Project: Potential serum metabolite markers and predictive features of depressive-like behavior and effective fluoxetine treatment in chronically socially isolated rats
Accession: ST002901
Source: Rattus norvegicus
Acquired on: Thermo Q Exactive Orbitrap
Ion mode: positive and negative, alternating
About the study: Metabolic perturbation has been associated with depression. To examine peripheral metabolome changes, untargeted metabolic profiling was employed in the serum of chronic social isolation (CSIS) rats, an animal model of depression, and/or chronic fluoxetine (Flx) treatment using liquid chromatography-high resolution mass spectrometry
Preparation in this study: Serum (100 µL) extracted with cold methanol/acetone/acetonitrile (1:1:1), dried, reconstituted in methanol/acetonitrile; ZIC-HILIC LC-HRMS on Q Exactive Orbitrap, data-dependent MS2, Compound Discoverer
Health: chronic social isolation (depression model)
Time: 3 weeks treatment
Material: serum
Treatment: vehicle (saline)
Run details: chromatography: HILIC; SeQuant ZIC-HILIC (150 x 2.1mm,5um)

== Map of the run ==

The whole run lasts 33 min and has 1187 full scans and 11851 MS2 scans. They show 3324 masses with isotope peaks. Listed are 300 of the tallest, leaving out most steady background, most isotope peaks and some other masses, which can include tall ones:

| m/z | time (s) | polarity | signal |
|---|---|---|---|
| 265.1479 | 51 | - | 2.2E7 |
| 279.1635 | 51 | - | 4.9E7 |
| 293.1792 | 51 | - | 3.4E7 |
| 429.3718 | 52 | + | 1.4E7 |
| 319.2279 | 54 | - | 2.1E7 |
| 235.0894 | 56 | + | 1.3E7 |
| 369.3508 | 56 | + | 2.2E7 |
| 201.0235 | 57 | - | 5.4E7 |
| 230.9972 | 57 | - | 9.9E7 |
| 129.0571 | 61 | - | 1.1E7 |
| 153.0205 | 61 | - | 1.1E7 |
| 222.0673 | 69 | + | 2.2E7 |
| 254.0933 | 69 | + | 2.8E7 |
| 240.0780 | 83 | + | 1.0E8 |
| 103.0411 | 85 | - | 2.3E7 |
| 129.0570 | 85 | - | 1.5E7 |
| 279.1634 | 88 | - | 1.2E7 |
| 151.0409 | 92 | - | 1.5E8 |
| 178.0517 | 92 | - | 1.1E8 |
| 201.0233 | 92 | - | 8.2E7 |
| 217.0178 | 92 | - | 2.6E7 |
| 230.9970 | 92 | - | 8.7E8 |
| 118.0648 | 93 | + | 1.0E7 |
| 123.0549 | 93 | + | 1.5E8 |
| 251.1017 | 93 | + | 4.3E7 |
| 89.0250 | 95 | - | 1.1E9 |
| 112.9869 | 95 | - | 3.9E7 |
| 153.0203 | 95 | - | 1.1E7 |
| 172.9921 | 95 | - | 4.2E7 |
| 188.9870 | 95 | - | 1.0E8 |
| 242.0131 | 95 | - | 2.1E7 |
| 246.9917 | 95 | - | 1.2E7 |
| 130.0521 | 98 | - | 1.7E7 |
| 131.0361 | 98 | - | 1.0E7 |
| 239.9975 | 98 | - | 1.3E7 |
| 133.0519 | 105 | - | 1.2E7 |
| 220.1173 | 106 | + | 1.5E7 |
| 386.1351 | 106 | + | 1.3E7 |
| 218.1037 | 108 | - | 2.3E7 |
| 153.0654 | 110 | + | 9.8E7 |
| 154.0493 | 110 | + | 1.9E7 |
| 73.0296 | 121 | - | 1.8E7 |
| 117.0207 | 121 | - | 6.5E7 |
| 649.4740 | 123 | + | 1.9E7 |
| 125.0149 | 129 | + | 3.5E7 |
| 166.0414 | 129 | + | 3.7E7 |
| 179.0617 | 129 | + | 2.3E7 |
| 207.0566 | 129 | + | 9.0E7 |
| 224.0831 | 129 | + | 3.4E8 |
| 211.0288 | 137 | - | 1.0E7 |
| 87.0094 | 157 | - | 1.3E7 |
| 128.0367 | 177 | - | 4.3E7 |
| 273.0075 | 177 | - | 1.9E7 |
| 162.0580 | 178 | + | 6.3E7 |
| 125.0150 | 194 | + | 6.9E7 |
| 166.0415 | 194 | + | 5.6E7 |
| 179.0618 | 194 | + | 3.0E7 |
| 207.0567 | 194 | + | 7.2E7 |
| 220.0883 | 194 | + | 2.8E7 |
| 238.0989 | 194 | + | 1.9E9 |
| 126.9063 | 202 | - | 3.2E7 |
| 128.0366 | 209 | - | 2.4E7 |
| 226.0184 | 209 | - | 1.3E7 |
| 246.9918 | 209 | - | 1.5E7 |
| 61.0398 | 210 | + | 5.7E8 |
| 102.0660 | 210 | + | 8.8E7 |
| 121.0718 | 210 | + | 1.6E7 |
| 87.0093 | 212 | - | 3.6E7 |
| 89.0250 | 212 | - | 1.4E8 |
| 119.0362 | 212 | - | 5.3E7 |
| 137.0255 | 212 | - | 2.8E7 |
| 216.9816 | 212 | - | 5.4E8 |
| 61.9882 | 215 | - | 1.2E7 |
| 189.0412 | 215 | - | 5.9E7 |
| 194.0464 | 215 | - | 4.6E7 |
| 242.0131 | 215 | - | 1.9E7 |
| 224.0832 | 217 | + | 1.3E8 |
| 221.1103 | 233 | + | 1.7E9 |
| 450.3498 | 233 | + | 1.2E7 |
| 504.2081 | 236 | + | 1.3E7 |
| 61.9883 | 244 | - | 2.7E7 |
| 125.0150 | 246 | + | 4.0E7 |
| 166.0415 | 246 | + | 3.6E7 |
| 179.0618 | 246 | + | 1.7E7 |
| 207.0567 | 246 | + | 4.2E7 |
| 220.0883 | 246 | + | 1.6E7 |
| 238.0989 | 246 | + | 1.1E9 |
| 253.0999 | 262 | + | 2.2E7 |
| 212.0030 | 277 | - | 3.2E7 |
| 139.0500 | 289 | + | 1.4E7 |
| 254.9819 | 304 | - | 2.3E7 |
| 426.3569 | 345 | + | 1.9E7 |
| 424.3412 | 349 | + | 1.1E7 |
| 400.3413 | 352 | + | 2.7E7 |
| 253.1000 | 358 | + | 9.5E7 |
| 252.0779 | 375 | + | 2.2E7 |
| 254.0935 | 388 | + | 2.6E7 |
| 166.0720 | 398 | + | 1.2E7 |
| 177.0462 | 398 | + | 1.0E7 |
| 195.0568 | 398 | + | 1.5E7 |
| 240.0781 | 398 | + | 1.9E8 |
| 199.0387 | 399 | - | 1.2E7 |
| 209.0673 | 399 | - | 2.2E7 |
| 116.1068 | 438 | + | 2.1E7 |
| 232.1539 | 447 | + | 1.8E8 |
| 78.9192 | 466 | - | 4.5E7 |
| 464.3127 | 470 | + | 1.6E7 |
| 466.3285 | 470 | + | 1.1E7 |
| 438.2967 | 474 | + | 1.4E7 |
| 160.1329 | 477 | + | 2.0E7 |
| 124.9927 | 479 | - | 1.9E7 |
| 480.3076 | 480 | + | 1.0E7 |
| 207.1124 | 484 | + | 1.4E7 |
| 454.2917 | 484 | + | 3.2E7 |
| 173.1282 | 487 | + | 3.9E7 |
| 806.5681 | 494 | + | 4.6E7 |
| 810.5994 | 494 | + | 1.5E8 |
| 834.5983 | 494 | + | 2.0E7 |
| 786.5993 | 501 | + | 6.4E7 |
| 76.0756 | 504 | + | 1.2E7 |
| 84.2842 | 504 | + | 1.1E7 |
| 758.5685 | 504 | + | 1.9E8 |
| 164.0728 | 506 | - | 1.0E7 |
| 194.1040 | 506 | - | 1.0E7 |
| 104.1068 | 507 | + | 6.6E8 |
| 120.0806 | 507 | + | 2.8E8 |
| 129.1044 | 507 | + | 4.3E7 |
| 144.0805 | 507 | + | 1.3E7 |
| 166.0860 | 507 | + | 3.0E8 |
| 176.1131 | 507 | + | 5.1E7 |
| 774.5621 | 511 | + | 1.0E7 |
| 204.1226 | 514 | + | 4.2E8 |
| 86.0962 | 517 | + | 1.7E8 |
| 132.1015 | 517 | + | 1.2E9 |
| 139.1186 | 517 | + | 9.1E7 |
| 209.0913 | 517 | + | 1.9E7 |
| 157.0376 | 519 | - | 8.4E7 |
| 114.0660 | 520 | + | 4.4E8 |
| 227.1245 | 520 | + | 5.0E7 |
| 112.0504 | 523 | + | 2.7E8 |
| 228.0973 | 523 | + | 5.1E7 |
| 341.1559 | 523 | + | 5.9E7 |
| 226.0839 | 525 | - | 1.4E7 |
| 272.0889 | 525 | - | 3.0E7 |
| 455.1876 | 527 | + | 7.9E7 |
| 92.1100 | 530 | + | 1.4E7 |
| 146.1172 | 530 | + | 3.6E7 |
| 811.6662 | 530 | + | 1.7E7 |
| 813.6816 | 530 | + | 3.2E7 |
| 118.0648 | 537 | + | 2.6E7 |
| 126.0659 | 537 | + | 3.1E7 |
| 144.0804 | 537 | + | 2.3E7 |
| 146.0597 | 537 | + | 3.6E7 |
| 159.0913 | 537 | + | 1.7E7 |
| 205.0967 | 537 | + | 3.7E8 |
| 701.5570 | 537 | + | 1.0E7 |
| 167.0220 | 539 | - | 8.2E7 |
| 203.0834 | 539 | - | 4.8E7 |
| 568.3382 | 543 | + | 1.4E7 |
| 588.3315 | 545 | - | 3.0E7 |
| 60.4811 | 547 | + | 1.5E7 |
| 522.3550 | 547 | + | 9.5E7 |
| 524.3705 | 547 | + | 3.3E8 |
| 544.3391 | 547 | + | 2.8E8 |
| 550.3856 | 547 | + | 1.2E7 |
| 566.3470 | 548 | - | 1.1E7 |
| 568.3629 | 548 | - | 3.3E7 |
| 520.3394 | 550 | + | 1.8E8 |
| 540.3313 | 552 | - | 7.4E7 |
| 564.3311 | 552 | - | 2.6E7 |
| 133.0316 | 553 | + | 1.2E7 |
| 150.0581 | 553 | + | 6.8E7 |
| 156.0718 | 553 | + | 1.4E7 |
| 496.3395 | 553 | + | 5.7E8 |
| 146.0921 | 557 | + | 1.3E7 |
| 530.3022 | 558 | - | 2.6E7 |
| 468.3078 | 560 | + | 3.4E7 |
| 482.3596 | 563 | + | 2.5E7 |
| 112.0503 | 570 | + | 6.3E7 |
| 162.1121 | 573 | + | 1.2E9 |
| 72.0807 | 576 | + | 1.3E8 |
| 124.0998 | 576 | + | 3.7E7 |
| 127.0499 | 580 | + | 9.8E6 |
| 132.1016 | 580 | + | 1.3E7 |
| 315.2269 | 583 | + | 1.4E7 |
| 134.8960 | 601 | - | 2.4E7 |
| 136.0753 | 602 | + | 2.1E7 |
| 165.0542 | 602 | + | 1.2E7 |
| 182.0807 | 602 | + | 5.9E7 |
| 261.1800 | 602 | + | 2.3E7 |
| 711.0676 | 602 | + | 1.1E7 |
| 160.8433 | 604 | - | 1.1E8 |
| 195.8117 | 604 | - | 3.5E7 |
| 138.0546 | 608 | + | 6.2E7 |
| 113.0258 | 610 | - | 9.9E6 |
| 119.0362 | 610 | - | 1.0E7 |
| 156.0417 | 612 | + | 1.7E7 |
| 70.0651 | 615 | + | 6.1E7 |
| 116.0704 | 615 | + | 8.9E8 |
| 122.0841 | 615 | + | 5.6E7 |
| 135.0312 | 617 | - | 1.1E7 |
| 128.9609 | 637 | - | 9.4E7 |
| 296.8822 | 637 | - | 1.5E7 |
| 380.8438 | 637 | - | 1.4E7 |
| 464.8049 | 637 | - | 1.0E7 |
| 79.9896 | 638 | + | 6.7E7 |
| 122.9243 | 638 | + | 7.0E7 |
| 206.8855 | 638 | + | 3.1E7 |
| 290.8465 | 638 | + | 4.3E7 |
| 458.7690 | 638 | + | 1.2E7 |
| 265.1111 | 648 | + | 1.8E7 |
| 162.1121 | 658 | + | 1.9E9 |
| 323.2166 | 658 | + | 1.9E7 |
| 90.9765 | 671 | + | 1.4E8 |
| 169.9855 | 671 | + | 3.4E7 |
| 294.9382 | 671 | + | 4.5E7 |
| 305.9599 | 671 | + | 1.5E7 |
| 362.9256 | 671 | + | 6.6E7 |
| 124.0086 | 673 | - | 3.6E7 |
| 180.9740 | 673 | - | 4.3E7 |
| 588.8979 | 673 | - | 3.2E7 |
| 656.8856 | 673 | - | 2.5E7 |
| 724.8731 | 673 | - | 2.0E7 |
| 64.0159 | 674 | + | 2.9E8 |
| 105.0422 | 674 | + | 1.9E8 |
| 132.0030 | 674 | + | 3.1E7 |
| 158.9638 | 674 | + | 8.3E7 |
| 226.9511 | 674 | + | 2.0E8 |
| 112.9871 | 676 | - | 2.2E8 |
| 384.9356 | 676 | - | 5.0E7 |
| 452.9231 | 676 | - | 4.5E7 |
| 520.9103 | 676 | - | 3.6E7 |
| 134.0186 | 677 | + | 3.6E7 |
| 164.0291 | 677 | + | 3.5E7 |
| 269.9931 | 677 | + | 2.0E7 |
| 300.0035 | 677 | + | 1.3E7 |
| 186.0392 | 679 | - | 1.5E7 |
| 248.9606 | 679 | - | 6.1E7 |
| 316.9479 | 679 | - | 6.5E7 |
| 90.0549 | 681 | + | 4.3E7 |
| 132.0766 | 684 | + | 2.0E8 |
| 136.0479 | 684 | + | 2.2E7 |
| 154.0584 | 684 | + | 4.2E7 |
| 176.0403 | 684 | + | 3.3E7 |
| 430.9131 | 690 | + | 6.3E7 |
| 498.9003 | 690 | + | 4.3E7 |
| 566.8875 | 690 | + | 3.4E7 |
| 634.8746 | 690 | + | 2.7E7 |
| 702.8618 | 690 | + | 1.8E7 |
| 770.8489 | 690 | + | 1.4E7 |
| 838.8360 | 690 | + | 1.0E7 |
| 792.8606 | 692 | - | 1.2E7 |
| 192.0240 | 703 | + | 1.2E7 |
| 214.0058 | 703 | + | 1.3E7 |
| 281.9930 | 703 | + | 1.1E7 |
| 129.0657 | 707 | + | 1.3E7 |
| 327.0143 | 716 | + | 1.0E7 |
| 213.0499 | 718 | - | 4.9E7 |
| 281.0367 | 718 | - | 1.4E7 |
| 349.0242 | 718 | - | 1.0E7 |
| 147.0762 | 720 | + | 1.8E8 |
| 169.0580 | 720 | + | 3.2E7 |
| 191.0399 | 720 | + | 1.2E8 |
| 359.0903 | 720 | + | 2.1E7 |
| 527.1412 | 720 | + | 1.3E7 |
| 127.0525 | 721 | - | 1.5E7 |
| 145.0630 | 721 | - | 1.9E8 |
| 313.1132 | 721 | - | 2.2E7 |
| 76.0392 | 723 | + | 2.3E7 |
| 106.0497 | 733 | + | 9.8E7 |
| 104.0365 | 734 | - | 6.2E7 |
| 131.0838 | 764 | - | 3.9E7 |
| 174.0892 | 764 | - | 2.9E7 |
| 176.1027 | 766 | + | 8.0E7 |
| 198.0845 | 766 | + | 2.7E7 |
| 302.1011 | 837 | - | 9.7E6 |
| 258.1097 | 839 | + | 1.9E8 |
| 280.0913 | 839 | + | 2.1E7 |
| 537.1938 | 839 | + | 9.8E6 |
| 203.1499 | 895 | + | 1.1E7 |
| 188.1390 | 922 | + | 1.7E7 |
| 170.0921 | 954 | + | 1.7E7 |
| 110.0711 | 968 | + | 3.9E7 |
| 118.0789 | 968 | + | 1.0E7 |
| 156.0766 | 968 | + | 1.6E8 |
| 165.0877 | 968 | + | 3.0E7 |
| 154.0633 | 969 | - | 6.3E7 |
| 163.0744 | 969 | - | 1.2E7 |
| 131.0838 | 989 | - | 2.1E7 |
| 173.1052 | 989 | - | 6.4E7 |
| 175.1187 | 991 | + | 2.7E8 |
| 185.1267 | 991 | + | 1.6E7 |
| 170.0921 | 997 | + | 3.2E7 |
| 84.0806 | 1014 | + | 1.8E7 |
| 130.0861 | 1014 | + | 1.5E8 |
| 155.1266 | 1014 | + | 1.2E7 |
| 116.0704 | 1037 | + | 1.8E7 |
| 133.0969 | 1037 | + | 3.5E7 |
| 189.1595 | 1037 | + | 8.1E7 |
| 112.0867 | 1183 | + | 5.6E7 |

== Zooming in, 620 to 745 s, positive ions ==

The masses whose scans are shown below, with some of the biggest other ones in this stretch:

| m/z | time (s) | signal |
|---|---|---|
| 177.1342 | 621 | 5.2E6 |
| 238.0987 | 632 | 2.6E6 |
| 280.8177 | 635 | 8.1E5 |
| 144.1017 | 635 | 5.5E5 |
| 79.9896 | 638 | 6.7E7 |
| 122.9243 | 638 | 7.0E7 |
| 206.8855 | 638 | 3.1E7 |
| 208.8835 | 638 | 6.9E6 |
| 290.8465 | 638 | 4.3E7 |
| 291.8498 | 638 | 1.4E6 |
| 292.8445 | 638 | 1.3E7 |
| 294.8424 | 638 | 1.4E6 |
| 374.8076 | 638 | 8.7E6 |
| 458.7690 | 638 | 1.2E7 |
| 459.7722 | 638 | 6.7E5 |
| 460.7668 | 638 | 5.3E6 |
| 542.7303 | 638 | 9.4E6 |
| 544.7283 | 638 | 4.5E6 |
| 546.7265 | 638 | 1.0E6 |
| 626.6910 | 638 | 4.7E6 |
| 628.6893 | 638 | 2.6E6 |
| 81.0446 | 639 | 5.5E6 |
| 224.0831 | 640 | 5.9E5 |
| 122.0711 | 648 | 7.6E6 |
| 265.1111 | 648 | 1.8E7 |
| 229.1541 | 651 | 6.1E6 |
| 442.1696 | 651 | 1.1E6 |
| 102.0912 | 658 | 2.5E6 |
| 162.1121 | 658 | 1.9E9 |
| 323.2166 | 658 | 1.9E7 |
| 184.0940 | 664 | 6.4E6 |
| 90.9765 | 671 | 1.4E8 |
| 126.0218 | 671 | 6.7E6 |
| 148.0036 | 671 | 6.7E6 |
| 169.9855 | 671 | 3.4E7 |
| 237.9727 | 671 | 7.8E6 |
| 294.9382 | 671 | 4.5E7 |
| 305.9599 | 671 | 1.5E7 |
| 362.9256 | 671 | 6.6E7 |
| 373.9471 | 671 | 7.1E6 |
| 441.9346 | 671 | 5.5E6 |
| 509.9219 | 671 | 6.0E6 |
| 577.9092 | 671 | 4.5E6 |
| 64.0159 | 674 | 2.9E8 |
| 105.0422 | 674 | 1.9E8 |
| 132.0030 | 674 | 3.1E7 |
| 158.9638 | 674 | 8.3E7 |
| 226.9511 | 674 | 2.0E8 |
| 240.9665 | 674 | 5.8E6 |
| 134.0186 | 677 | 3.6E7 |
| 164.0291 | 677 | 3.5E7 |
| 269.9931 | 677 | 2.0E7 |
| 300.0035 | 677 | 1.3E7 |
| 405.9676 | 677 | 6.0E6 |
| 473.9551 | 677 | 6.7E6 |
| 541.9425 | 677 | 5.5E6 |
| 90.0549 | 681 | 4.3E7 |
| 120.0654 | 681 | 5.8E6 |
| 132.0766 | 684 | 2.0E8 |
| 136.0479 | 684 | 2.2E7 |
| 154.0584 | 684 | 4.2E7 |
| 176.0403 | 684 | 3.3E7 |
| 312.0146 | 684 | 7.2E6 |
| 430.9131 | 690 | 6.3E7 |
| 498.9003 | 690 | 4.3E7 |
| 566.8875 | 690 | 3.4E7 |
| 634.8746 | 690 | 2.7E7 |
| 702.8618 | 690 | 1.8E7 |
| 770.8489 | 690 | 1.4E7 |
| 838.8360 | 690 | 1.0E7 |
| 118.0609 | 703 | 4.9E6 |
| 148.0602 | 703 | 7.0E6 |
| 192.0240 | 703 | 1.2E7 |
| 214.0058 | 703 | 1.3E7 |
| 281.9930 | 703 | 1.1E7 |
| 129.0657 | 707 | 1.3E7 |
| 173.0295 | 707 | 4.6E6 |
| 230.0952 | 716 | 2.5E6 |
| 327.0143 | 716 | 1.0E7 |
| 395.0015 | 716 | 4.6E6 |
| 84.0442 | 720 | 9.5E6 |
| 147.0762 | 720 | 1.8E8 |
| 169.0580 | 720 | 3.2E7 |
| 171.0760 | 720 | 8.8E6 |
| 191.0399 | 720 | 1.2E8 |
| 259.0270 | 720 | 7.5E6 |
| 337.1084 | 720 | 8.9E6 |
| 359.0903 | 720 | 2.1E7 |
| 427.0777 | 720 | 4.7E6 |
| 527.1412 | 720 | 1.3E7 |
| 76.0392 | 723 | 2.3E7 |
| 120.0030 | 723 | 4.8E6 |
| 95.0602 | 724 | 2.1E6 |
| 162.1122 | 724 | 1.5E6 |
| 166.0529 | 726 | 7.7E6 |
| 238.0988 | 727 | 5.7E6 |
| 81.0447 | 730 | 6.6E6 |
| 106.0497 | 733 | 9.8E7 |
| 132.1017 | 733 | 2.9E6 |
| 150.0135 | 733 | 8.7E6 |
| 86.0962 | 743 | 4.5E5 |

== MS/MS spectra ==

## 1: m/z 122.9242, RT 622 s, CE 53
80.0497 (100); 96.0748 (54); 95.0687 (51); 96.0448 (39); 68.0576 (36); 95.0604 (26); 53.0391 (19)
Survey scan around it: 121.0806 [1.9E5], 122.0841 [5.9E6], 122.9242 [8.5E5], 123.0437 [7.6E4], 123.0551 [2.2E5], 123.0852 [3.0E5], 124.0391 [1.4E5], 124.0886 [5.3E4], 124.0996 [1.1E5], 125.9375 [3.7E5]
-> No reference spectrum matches. Formula: undetermined.

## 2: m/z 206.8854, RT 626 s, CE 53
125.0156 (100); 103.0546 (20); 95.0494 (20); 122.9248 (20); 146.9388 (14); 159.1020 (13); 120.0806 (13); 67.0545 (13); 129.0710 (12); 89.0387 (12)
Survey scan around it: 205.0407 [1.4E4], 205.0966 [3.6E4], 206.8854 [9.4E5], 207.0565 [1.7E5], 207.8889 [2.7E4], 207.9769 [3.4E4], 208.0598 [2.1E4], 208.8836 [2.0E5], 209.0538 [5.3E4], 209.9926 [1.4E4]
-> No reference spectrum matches. Formula: undetermined.

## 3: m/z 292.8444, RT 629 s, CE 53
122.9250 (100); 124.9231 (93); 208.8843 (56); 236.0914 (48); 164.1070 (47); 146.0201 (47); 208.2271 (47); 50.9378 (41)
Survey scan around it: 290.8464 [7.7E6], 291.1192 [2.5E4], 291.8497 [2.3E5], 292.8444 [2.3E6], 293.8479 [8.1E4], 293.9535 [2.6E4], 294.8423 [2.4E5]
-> Reads as inorganic or metal-containing ion. This scan alone may not settle the call.

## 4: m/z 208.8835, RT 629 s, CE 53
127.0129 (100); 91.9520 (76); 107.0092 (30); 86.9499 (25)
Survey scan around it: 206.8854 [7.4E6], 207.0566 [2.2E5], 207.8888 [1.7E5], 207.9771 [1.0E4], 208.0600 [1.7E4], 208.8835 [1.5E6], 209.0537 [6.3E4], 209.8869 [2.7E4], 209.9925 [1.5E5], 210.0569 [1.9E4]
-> Reads as inorganic or metal-containing ion. This scan alone may not settle the call.

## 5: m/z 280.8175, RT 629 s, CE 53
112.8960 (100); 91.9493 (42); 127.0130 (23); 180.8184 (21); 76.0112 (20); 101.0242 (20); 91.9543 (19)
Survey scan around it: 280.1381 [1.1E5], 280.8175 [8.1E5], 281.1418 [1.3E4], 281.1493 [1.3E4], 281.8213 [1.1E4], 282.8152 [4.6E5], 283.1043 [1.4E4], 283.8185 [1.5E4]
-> Reads as inorganic or metal-containing ion.

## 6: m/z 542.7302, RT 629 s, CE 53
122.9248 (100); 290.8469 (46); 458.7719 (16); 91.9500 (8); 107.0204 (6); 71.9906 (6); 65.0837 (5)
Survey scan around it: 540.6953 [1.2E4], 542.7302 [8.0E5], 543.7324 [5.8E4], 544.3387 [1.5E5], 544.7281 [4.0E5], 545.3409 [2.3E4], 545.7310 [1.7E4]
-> Reads as inorganic or metal-containing ion.

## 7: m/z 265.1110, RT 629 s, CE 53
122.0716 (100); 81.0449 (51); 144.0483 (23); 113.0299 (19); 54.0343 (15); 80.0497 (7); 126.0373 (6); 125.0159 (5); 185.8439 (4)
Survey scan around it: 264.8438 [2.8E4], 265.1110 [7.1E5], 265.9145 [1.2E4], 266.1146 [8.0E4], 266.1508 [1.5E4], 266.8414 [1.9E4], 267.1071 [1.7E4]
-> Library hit: Thiamine; C12H17N4OS; [M]+; Cc1ncc(C[n+]2csc(CCO)c2C)c(=N)[nH]1. Regioisomers cannot be ruled out by MS2. (Diazines).
Peak assignments: m/z 54.0343 C3H4N+ | m/z 80.0497 C5H6N+ | m/z 81.0449 C4H5N2+ | m/z 122.0716 C6H8N3+ | m/z 126.0373 C6H8NS+ | m/z 144.0483 C6H10NOS+

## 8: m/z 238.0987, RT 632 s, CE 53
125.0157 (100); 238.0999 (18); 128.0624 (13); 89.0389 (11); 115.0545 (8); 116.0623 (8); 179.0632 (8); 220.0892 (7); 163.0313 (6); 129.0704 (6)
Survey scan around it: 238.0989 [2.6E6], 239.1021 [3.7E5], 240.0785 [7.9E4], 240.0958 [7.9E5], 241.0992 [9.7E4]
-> Level 2: Ketamine | C13H16ClNO | [M+H]+ | c1ccc(C2(NC)CCCCC2=O)c(Cl)c1. Belongs to Benzenoids / Benzene and substituted derivatives.
Peak assignments: m/z 89.0389 C7H5+ | m/z 115.0545 C9H7+ | m/z 125.0157 C7H6Cl+ chlorobenzyl | m/z 128.0624 C10H8+• | m/z 129.0704 C10H9+ | m/z 163.0313 C10H8Cl+ (loss of C3H9NO) | m/z 238.0999 C13H17ClNO+ (precursor)

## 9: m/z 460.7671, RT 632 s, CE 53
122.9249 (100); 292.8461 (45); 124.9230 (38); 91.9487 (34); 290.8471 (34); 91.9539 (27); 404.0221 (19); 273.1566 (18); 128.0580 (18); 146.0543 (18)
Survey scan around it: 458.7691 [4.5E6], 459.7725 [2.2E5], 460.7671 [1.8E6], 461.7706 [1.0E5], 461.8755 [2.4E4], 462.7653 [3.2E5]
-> Reads as inorganic or metal-containing ion.

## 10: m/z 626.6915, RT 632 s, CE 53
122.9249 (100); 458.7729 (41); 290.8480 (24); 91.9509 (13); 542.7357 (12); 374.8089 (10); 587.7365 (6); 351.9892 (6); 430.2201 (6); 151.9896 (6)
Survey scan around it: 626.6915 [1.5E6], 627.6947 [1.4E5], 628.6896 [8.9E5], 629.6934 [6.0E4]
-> Reads as inorganic or metal-containing ion.

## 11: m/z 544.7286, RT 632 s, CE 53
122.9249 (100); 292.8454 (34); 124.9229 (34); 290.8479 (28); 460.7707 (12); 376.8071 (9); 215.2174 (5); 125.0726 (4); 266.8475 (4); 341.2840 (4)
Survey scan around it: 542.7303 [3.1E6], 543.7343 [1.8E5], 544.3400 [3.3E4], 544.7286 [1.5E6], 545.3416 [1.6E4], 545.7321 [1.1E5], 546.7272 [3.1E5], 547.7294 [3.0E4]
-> Reads as inorganic or metal-containing ion.

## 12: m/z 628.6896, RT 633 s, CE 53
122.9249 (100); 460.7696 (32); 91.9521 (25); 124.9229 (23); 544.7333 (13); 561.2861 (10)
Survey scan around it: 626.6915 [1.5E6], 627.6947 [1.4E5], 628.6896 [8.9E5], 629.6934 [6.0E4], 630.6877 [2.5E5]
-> Reads as inorganic or metal-containing ion.

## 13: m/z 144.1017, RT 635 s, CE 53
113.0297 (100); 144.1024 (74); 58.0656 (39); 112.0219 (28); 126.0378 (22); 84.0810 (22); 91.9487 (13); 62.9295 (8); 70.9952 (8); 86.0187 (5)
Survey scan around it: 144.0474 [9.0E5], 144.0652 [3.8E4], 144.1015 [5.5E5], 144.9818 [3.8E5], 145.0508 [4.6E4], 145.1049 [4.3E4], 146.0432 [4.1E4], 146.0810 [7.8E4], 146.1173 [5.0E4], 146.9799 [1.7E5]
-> Composition C7H14NO2+; not identified further. The spectrum may be mixed.

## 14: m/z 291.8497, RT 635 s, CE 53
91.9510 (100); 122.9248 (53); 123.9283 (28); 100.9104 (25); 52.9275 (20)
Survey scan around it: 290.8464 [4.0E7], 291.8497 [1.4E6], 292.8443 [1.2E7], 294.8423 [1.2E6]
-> Reads as inorganic or metal-containing ion.

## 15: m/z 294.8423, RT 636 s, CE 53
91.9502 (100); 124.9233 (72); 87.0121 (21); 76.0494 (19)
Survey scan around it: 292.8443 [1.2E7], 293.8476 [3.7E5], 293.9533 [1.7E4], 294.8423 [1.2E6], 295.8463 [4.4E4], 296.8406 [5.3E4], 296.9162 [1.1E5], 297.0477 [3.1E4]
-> Reads as inorganic or metal-containing ion.

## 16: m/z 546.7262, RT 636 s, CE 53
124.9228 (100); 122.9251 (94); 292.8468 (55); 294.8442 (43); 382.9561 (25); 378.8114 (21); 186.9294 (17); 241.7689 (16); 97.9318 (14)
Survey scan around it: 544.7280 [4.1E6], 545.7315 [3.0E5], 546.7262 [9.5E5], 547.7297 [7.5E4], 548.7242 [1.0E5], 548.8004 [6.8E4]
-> Reads as inorganic or metal-containing ion.

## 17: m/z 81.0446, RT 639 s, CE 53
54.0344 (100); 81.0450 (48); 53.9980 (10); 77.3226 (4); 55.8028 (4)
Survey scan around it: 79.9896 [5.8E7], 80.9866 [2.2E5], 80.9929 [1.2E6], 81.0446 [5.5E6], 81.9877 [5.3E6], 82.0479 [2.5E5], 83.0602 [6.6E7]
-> C4H5N2+; most likely C4H4N2 as [M+H]+. No structure assigned.
Possible structures for C4H4N2 [M+H]+ (probability): Pyrimidine, c1cncnc1: 0.15 | Pyridazine, c1ccnnc1: 0.07 | Pyrazine, c1cnccn1: 0.07 | something else: 0.71
Peak assignments: m/z 54.0344 C3H4N+ (loss of HCN) | m/z 81.0450 C4H5N2+ (precursor)

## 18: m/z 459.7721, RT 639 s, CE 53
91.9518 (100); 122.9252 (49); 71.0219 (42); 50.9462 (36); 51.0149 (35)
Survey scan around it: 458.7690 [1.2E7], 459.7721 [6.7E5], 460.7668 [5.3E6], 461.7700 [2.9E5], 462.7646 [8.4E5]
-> Reads as inorganic or metal-containing ion.

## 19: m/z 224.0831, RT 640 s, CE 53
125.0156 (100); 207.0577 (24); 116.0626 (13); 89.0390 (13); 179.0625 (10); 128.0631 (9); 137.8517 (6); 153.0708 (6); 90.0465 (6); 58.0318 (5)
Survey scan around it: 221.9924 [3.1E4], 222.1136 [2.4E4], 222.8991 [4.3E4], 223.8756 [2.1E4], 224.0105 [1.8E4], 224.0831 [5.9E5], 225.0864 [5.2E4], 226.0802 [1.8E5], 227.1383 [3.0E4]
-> Composition C12H15ClNO+; not identified further. Likely class: Benzene and substituted derivatives.
Peak assignments: m/z 89.0390 C7H5+ | m/z 116.0626 C9H8+• | m/z 125.0156 C7H6Cl+ (loss of C5H9NO) | m/z 179.0625 C11H12Cl+ (loss of CH3NO) | m/z 207.0577 C12H12ClO+ (loss of NH3)

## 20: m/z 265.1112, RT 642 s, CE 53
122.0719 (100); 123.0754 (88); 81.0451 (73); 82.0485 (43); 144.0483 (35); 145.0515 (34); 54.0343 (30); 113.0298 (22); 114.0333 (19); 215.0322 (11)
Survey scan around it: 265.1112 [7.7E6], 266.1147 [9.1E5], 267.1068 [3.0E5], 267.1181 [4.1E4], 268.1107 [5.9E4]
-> Composition C12H17N4OS+; not identified further. Likely class: Diazines.
Peak assignments: m/z 54.0343 C3H4N+ | m/z 81.0451 C4H5N2+ | m/z 122.0719 C6H8N3+ | m/z 144.0483 C6H10NOS+ | m/z 145.0515 C7H5N4+

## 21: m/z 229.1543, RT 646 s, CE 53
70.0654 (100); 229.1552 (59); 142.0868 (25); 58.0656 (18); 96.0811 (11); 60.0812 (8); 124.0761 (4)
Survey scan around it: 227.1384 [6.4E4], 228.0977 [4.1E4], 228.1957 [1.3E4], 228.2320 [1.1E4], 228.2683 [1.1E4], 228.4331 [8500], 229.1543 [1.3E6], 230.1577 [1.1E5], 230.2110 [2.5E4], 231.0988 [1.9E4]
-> Composition C11H21N2O3+; not identified further.
Peak assignments: m/z 58.0656 C3H8N+ | m/z 60.0812 C3H10N+ | m/z 70.0654 C4H8N+ | m/z 96.0811 C6H10N+ | m/z 124.0761 C7H10NO+ | m/z 142.0868 C7H12NO2+ (loss of C4H9NO) | m/z 229.1552 C11H21N2O3+ (precursor)

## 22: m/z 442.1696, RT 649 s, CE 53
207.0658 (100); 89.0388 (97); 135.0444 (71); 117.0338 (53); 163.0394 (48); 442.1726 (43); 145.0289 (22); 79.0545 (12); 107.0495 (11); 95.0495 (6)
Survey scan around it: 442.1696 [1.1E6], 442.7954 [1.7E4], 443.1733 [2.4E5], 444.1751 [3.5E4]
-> C20H28NO10+; most likely C20H28NO10 as [M]+. No structure assigned.
Possible structures for C20H28NO10 [M]+ (probability): C[N+](C)(C)CCOC(=O)C=Cc1ccc(OC2OC(C(=O)O)C(O)C(O)C2O)c(O)c1 (in silico): 0.14 | C[N+](C)(C)CCOC(=O)C=Cc1ccc(O)c(OC2OC(C(=O)O)C(O)C(O)C2O)c1 (in silico): 0.06 | something else: 0.80
Peak assignments: m/z 79.0545 C6H7+ | m/z 89.0388 C7H5+ | m/z 95.0495 C6H7O+ | m/z 107.0495 C7H7O+ | m/z 117.0338 C8H5O+ | m/z 135.0444 C8H7O2+ | m/z 145.0289 C9H5O2+ | m/z 163.0394 C9H7O3+ | m/z 207.0658 C11H11O4+ | m/z 442.1726 C20H28NO10+ (precursor)

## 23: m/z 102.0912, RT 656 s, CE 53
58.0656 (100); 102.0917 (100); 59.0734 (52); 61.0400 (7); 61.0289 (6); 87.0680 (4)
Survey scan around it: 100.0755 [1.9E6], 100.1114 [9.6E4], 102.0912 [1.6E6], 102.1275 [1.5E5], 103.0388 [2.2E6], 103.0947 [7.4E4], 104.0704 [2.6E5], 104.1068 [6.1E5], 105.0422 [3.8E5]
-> Composition C5H12NO+; not identified further. Likely class: Organonitrogen compounds. Possibly formed in the source.
Peak assignments: m/z 58.0656 C3H8N+ (loss of C2H4O) | m/z 102.0917 C5H12NO+ (precursor)

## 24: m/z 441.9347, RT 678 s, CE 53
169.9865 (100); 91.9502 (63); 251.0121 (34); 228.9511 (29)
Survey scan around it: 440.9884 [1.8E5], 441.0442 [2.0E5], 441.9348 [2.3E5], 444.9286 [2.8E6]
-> Reads as inorganic or metal-containing ion.

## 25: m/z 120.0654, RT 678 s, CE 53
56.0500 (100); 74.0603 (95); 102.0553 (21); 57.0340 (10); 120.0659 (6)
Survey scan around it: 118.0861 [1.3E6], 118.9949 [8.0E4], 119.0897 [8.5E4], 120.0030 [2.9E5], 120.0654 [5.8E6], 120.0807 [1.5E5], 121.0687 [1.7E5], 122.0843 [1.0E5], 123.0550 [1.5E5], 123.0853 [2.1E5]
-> C4H10NO3+; most likely C4H9NO3 as [M+H]+. No structure assigned. Likely class: Carboxylic acids and derivatives.
Possible structures for C4H9NO3 [M+H]+ (probability): threonine, CC(O)C(N)C(=O)O: 0.16 | something else: 0.84
Peak assignments: m/z 56.0500 C3H6N+ (loss of CH2O2 + H2O) | m/z 57.0340 C3H5O+ (loss of CH5NO2) | m/z 74.0603 C3H8NO+ (loss of CH2O2) | m/z 102.0553 C4H8NO2+ (loss of H2O) | m/z 120.0659 C4H10NO3+ (precursor)

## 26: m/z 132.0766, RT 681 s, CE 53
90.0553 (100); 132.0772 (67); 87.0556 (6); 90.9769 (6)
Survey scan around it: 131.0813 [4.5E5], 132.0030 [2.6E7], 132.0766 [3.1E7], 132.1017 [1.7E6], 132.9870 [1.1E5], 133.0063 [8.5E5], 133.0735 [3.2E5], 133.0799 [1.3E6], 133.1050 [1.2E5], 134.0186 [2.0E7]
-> [M+H]+ of Creatine (C4H9N3O2); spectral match. CN(CC(=O)O)C(=N)N.
Peak assignments: m/z 87.0556 C3H7N2O+ (loss of CH3NO) | m/z 90.0553 C3H8NO2+ (loss of CH2N2) | m/z 132.0772 C4H10N3O2+ (precursor)

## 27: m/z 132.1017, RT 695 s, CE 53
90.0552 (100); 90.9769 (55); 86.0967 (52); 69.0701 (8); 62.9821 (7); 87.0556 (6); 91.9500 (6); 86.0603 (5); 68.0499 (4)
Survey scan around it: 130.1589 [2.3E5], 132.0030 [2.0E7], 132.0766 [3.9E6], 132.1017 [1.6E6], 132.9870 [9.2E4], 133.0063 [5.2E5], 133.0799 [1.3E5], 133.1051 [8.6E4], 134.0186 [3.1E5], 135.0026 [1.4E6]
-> C6H14NO2+; most likely C6H13NO2 as [M+H]+. No structure assigned. Likely class: Carboxylic acids and derivatives.
Possible structures for C6H13NO2 [M+H]+ (probability): 2-(propan-2-ylamino)propanoic acid, CC(C)NC(C)C(=O)O: 0.05 | Leucine, CC(C)CC(N)C(=O)O: 0.05 | something else: 0.90
Peak assignments: m/z 68.0499 C4H6N+ | m/z 69.0701 C5H9+ (loss of CH5NO2) | m/z 86.0603 C4H8NO+ (loss of C2H6O) | m/z 86.0967 C5H12N+ (loss of CH2O2) | m/z 90.0552 C3H8NO2+ (loss of C3H6)

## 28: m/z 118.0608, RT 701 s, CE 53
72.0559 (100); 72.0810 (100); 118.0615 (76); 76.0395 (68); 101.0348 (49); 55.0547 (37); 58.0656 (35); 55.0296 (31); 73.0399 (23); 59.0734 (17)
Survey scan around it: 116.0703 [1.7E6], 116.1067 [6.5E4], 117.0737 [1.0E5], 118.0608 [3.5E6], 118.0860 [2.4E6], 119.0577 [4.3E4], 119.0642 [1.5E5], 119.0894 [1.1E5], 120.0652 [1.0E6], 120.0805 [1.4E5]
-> C3H8N3O2+; most likely C3H7N3O2 as [M+H]+. No structure assigned. Likely class: Carboxylic acids and derivatives.
Peak assignments: m/z 55.0296 C2H3N2+ (loss of CH5NO2) | m/z 73.0399 C2H5N2O+ (loss of CH3NO) | m/z 76.0395 C2H6NO2+ (loss of CH2N2) | m/z 101.0348 C3H5N2O2+ (loss of NH3) | m/z 118.0615 C3H8N3O2+ (precursor)

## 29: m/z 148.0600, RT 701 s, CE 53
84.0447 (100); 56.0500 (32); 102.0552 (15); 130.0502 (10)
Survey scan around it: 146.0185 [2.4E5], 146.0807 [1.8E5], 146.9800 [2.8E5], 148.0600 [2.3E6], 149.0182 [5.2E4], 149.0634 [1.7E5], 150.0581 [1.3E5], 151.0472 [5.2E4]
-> C5H9NO4, seen as [M+H]+; assigned to glutamic acid, NC(CCC(=O)O)C(=O)O. Likely class: Carboxylic acids and derivatives.
Possible structures for C5H9NO4 [M+H]+ (probability): glutamic acid, NC(CCC(=O)O)C(=O)O: 0.92 | something else: 0.08
Peak assignments: m/z 56.0500 C3H6N+ (loss of C2H4O4) | m/z 84.0447 C4H6NO+ (loss of CH2O2 + H2O) | m/z 102.0552 C4H8NO2+ (loss of CH2O2) | m/z 130.0502 C5H8NO3+ (loss of H2O)

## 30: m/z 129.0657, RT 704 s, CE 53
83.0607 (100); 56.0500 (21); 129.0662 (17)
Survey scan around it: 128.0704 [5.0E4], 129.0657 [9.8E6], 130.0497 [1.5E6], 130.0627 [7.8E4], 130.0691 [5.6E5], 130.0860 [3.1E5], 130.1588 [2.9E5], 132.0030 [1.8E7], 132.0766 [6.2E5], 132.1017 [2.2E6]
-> Composition C5H9N2O2+; not identified further. Likely class: Carboxylic acids and derivatives.
Peak assignments: m/z 56.0500 C3H6N+ (loss of C2H3NO2) | m/z 83.0607 C4H7N2+ (loss of CH2O2) | m/z 129.0662 C5H9N2O2+ (precursor)

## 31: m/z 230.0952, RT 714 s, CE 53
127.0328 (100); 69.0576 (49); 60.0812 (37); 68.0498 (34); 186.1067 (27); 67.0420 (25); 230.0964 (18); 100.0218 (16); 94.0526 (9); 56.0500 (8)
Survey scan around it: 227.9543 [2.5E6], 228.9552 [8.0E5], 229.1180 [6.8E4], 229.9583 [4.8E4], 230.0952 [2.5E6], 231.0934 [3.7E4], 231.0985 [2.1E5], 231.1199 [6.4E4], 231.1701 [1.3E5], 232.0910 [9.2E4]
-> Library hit: Ergothioneine; C9H16N3O2S; [M]+; C[N+](C)(C)C(Cc1c[nH]c(=S)[nH]1)C(=O)O.
Peak assignments: m/z 56.0500 C3H6N+ | m/z 60.0812 C3H10N+ protonated trimethylamine | m/z 68.0498 C4H6N+ | m/z 100.0218 C4H6NS+ | m/z 127.0328 C5H7N2S+ | m/z 186.1067 C8H16N3S+ (loss of CO2) | m/z 230.0964 C9H16N3O2S+ (precursor)

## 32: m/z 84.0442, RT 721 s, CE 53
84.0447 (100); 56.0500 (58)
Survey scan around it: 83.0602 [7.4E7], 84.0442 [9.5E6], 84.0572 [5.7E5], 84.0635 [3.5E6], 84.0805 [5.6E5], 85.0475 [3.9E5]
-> Composition C4H6NO+; not identified further. Possibly formed in the source.
Peak assignments: m/z 56.0500 C3H6N+ (loss of CO) | m/z 84.0447 C4H6NO+ (precursor)

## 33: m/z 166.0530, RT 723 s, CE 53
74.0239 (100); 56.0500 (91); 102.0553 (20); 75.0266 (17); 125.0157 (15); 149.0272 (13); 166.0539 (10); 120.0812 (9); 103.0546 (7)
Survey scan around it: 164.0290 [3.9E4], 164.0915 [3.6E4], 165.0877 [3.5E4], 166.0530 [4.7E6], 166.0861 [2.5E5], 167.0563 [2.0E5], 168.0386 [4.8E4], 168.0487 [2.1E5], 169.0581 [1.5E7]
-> Putatively Methionine sulfoxide (C5H11NO3S, [M+H]+): C[S+]([O-])CCC(N)C(=O)O. Class: Carboxylic acids and derivatives.
Peak assignments: m/z 56.0500 C3H6N+ | m/z 74.0239 C2H4NO2+ (loss of C3H8OS) | m/z 102.0553 C4H8NO2+ (loss of CH4OS) | m/z 149.0272 C5H9O3S+ (loss of NH3) | m/z 166.0539 C5H12NO3S+ (precursor)

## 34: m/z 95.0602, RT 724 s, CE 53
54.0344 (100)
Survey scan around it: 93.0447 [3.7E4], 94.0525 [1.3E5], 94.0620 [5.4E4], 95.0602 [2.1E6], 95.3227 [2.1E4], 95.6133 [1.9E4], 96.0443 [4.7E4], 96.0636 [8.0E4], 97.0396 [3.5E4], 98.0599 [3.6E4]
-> Composition C5H7N2+; not identified further.
Peak assignments: m/z 54.0344 C3H4N+ (loss of C2H3N)

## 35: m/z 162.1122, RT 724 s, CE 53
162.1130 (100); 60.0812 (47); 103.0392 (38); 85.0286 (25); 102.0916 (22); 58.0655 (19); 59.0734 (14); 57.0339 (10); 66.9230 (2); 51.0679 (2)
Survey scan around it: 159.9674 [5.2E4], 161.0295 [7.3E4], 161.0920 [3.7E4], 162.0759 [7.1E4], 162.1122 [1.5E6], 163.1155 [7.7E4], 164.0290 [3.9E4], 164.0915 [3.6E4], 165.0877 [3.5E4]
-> Composition C7H16NO3+; not identified further. Likely class: Organonitrogen compounds.
Peak assignments: m/z 57.0339 C3H5O+ | m/z 58.0655 C3H8N+ | m/z 60.0812 C3H10N+ | m/z 85.0286 C4H5O2+ | m/z 102.0916 C5H12NO+ (loss of C2H4O2) | m/z 103.0392 C4H7O3+ (loss of C3H9N) | m/z 162.1130 C7H16NO3+ (precursor)

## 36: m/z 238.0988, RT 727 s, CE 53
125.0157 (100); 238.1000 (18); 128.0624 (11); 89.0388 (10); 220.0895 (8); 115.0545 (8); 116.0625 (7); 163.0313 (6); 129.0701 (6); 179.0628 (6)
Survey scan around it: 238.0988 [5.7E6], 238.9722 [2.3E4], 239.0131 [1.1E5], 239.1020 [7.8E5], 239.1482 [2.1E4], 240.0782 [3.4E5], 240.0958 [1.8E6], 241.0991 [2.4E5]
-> Neutral formula C13H16ClNO ([M+H]+); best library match Ketamine, SMILES CNC1(c2ccccc2Cl)CCCCC1=O. Compound class: Benzene and substituted derivatives.
Peak assignments: m/z 89.0388 C7H5+ | m/z 115.0545 C9H7+ | m/z 125.0157 C7H6Cl+ chlorobenzyl | m/z 128.0624 C10H8+• | m/z 129.0701 C10H9+ | m/z 163.0313 C10H8Cl+ (loss of C3H9NO) | m/z 238.1000 C13H17ClNO+ (precursor)

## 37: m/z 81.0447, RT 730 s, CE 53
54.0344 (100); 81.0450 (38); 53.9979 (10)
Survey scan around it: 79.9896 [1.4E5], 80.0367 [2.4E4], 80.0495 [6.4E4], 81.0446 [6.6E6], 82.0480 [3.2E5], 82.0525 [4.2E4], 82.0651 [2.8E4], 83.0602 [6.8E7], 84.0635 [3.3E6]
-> C4H5N2+; most likely C4H4N2 as [M+H]+. No structure assigned.
Possible structures (probability): Pyrimidine, c1cncnc1 as [M+H]+: 0.18 | 1H-imidazol-5-ylmethanol, OCc1cnc[nH]1 as [M+H-H2O]+: 0.07 | Pyrazine, c1cnccn1 as [M+H]+: 0.03 | something else: 0.72
Peak assignments: m/z 54.0344 C3H4N+ (loss of HCN) | m/z 81.0450 C4H5N2+ (precursor)

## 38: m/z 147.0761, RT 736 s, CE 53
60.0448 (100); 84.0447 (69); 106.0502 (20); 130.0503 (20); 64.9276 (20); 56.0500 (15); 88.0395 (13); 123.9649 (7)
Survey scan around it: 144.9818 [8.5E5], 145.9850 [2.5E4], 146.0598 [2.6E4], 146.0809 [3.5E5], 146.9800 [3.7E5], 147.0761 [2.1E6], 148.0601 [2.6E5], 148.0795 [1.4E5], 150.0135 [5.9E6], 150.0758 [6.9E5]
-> Composition C5H11N2O3+; not identified further. Likely class: Carboxylic acids and derivatives.
Peak assignments: m/z 56.0500 C3H6N+ (loss of C2H5NO3) | m/z 60.0448 C2H6NO+ (loss of C3H5NO2) | m/z 84.0447 C4H6NO+ (loss of CH5NO2) | m/z 88.0395 C3H6NO2+ (loss of C2H5NO) | m/z 106.0502 C3H8NO3+ (loss of C2H3N) | m/z 130.0503 C5H8NO3+ (loss of NH3)

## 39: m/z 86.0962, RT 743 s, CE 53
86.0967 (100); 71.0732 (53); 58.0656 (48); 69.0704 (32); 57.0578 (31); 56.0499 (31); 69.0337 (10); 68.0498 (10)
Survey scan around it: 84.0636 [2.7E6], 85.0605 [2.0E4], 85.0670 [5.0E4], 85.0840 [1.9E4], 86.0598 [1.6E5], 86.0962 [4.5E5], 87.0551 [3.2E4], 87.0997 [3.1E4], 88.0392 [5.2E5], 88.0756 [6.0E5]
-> Composition C5H12N+; not identified further.
Peak assignments: m/z 56.0499 C3H6N+ (loss of C2H6) | m/z 58.0656 C3H8N+ (loss of C2H4) | m/z 69.0704 C5H9+ (loss of NH3) | m/z 86.0967 C5H12N+ (precursor)

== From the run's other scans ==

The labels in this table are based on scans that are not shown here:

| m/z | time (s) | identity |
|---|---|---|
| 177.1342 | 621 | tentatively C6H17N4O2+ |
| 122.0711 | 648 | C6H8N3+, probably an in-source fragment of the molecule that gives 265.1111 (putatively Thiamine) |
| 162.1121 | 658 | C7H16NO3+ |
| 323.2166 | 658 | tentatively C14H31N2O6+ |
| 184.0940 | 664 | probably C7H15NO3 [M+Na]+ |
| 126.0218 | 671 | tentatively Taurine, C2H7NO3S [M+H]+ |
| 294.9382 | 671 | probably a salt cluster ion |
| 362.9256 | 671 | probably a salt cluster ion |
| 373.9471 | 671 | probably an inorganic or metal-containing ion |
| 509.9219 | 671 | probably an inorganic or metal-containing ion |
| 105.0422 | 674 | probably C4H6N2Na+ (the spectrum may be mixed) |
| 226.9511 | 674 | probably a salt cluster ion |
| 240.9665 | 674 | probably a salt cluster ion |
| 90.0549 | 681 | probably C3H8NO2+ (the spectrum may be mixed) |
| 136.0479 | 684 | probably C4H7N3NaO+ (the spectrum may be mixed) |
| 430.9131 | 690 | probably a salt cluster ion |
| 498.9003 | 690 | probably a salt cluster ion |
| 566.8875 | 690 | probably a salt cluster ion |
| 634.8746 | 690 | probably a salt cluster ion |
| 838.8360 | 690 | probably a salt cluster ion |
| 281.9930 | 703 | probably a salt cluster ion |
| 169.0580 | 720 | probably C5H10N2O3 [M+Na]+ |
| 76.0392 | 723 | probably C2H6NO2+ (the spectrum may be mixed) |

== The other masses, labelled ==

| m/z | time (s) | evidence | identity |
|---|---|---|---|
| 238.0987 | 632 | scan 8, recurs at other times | putatively Ketamine, C13H16ClNO [M+H]+ (perhaps background, or a peak's tail) |
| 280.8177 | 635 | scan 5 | probably an inorganic or metal-containing ion |
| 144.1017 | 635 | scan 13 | probably C7H14NO2+ (the spectrum may be mixed) |
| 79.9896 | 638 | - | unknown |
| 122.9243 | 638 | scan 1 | unknown |
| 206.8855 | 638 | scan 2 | unknown |
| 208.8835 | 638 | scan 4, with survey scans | probably an isotope peak of 206.8855 |
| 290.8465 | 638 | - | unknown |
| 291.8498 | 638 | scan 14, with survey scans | probably an isotope peak of 290.8465 |
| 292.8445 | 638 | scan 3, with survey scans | probably an isotope peak of 290.8465 |
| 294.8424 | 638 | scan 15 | probably an inorganic or metal-containing ion |
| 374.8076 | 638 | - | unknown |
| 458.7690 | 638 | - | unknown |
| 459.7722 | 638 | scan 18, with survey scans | probably an isotope peak of 458.7690 |
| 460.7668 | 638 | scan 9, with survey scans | probably an isotope peak of 458.7690 |
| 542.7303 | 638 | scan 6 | probably an inorganic or metal-containing ion |
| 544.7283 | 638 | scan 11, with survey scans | probably an isotope peak of 542.7303 |
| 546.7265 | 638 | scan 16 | probably an inorganic or metal-containing ion |
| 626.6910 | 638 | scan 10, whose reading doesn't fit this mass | unknown |
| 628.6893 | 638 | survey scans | probably an isotope peak of 626.6910 |
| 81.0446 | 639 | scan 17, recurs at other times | probably C4H4N2 [M+H]+ (perhaps background, or a peak's tail) |
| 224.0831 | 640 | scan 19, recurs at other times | C12H15ClNO+ (perhaps background, or a peak's tail) |
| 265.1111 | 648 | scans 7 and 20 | putatively Thiamine, C12H17N4OS [M]+ |
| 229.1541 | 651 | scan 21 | C11H21N2O3+ |
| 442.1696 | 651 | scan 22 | probably C20H28NO10 [M]+ |
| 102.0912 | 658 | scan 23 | C5H12NO+ |
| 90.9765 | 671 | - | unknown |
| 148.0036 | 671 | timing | probably [M+Na]+ of the molecule that gives 126.0218 (tentatively Taurine) |
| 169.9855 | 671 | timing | probably [M+2Na-H]+ of the molecule that gives 126.0218 (tentatively Taurine) |
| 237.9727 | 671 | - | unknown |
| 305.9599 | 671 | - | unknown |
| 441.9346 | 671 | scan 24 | probably an inorganic or metal-containing ion |
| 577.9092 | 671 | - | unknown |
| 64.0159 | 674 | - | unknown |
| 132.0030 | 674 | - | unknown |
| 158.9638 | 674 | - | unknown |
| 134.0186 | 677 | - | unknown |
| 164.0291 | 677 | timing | probably [M+2Na-H]+ of the molecule that gives 120.0654 (C4H9NO3) |
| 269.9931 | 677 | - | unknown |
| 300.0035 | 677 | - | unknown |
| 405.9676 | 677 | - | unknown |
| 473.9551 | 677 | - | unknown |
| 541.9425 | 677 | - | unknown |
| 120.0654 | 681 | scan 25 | probably C4H9NO3 [M+H]+ |
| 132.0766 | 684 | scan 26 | putatively Creatine, C4H9N3O2 [M+H]+ |
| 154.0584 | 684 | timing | probably [M+Na]+ of the molecule that gives 132.0766 (putatively Creatine) |
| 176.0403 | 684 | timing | probably [M+2Na-H]+ of the molecule that gives 132.0766 (putatively Creatine) |
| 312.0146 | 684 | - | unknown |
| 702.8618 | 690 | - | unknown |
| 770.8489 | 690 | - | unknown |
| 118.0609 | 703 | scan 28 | probably C3H7N3O2 [M+H]+ |
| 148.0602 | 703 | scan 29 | glutamic acid, C5H9NO4 [M+H]+ |
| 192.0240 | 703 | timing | probably [M+2Na-H]+ of the molecule that gives 148.0602 (glutamic acid) |
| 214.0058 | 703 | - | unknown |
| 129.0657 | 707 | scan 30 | C5H9N2O2+ |
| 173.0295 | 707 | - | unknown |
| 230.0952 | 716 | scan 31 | putatively Ergothioneine, C9H16N3O2S [M]+ |
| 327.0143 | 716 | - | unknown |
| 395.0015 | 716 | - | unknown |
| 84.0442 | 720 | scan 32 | C4H6NO+ |
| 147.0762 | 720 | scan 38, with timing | probably [M+H]+ of the molecule that gives 169.0580 (C5H10N2O3) |
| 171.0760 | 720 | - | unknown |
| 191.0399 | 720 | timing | probably [M+2Na-H]+ of the molecule that gives 169.0580 (C5H10N2O3) |
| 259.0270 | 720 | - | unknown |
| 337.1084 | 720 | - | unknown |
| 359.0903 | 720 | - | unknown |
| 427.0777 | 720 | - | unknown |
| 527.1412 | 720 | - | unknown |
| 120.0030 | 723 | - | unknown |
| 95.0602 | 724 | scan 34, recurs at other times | C5H7N2+ (perhaps background, or a peak's tail) |
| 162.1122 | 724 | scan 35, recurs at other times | C7H16NO3+ (perhaps background, or a peak's tail) |
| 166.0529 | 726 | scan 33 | putatively Methionine sulfoxide, C5H11NO3S [M+H]+ |
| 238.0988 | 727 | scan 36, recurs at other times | putatively Ketamine, C13H16ClNO [M+H]+ (perhaps background, or a peak's tail) |
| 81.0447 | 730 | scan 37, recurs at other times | probably C4H4N2 [M+H]+ (perhaps background, or a peak's tail) |
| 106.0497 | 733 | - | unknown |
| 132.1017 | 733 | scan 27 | probably C6H13NO2 [M+H]+ |
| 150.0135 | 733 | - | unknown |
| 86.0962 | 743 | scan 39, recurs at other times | C5H12N+ (perhaps background, or a peak's tail) |

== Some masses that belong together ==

- At 648 s, 2 masses probably come from one molecule, putatively Thiamine (C12H17N4OS): 265.1111 [M]+ and 122.0711 fragment.
- At 671 s, 3 masses probably come from one molecule, tentatively Taurine (C2H7NO3S): 126.0218 [M+H]+, 148.0036 [M+Na]+ and 169.9855 [M+2Na-H]+.
- At 681 s, 2 masses probably come from one molecule, C4H9NO3: 120.0654 [M+H]+ and 164.0291 [M+2Na-H]+.
- At 684 s, 3 masses probably come from one molecule, putatively Creatine (C4H9N3O2): 132.0766 [M+H]+, 154.0584 [M+Na]+ and 176.0403 [M+2Na-H]+.
- At 703 s, 2 masses probably come from one molecule, glutamic acid (C5H9NO4): 148.0602 [M+H]+ and 192.0240 [M+2Na-H]+.
- At 720 s, 3 masses probably come from one molecule, C5H10N2O3: 169.0580 [M+Na]+, 147.0762 [M+H]+ and 191.0399 [M+2Na-H]+.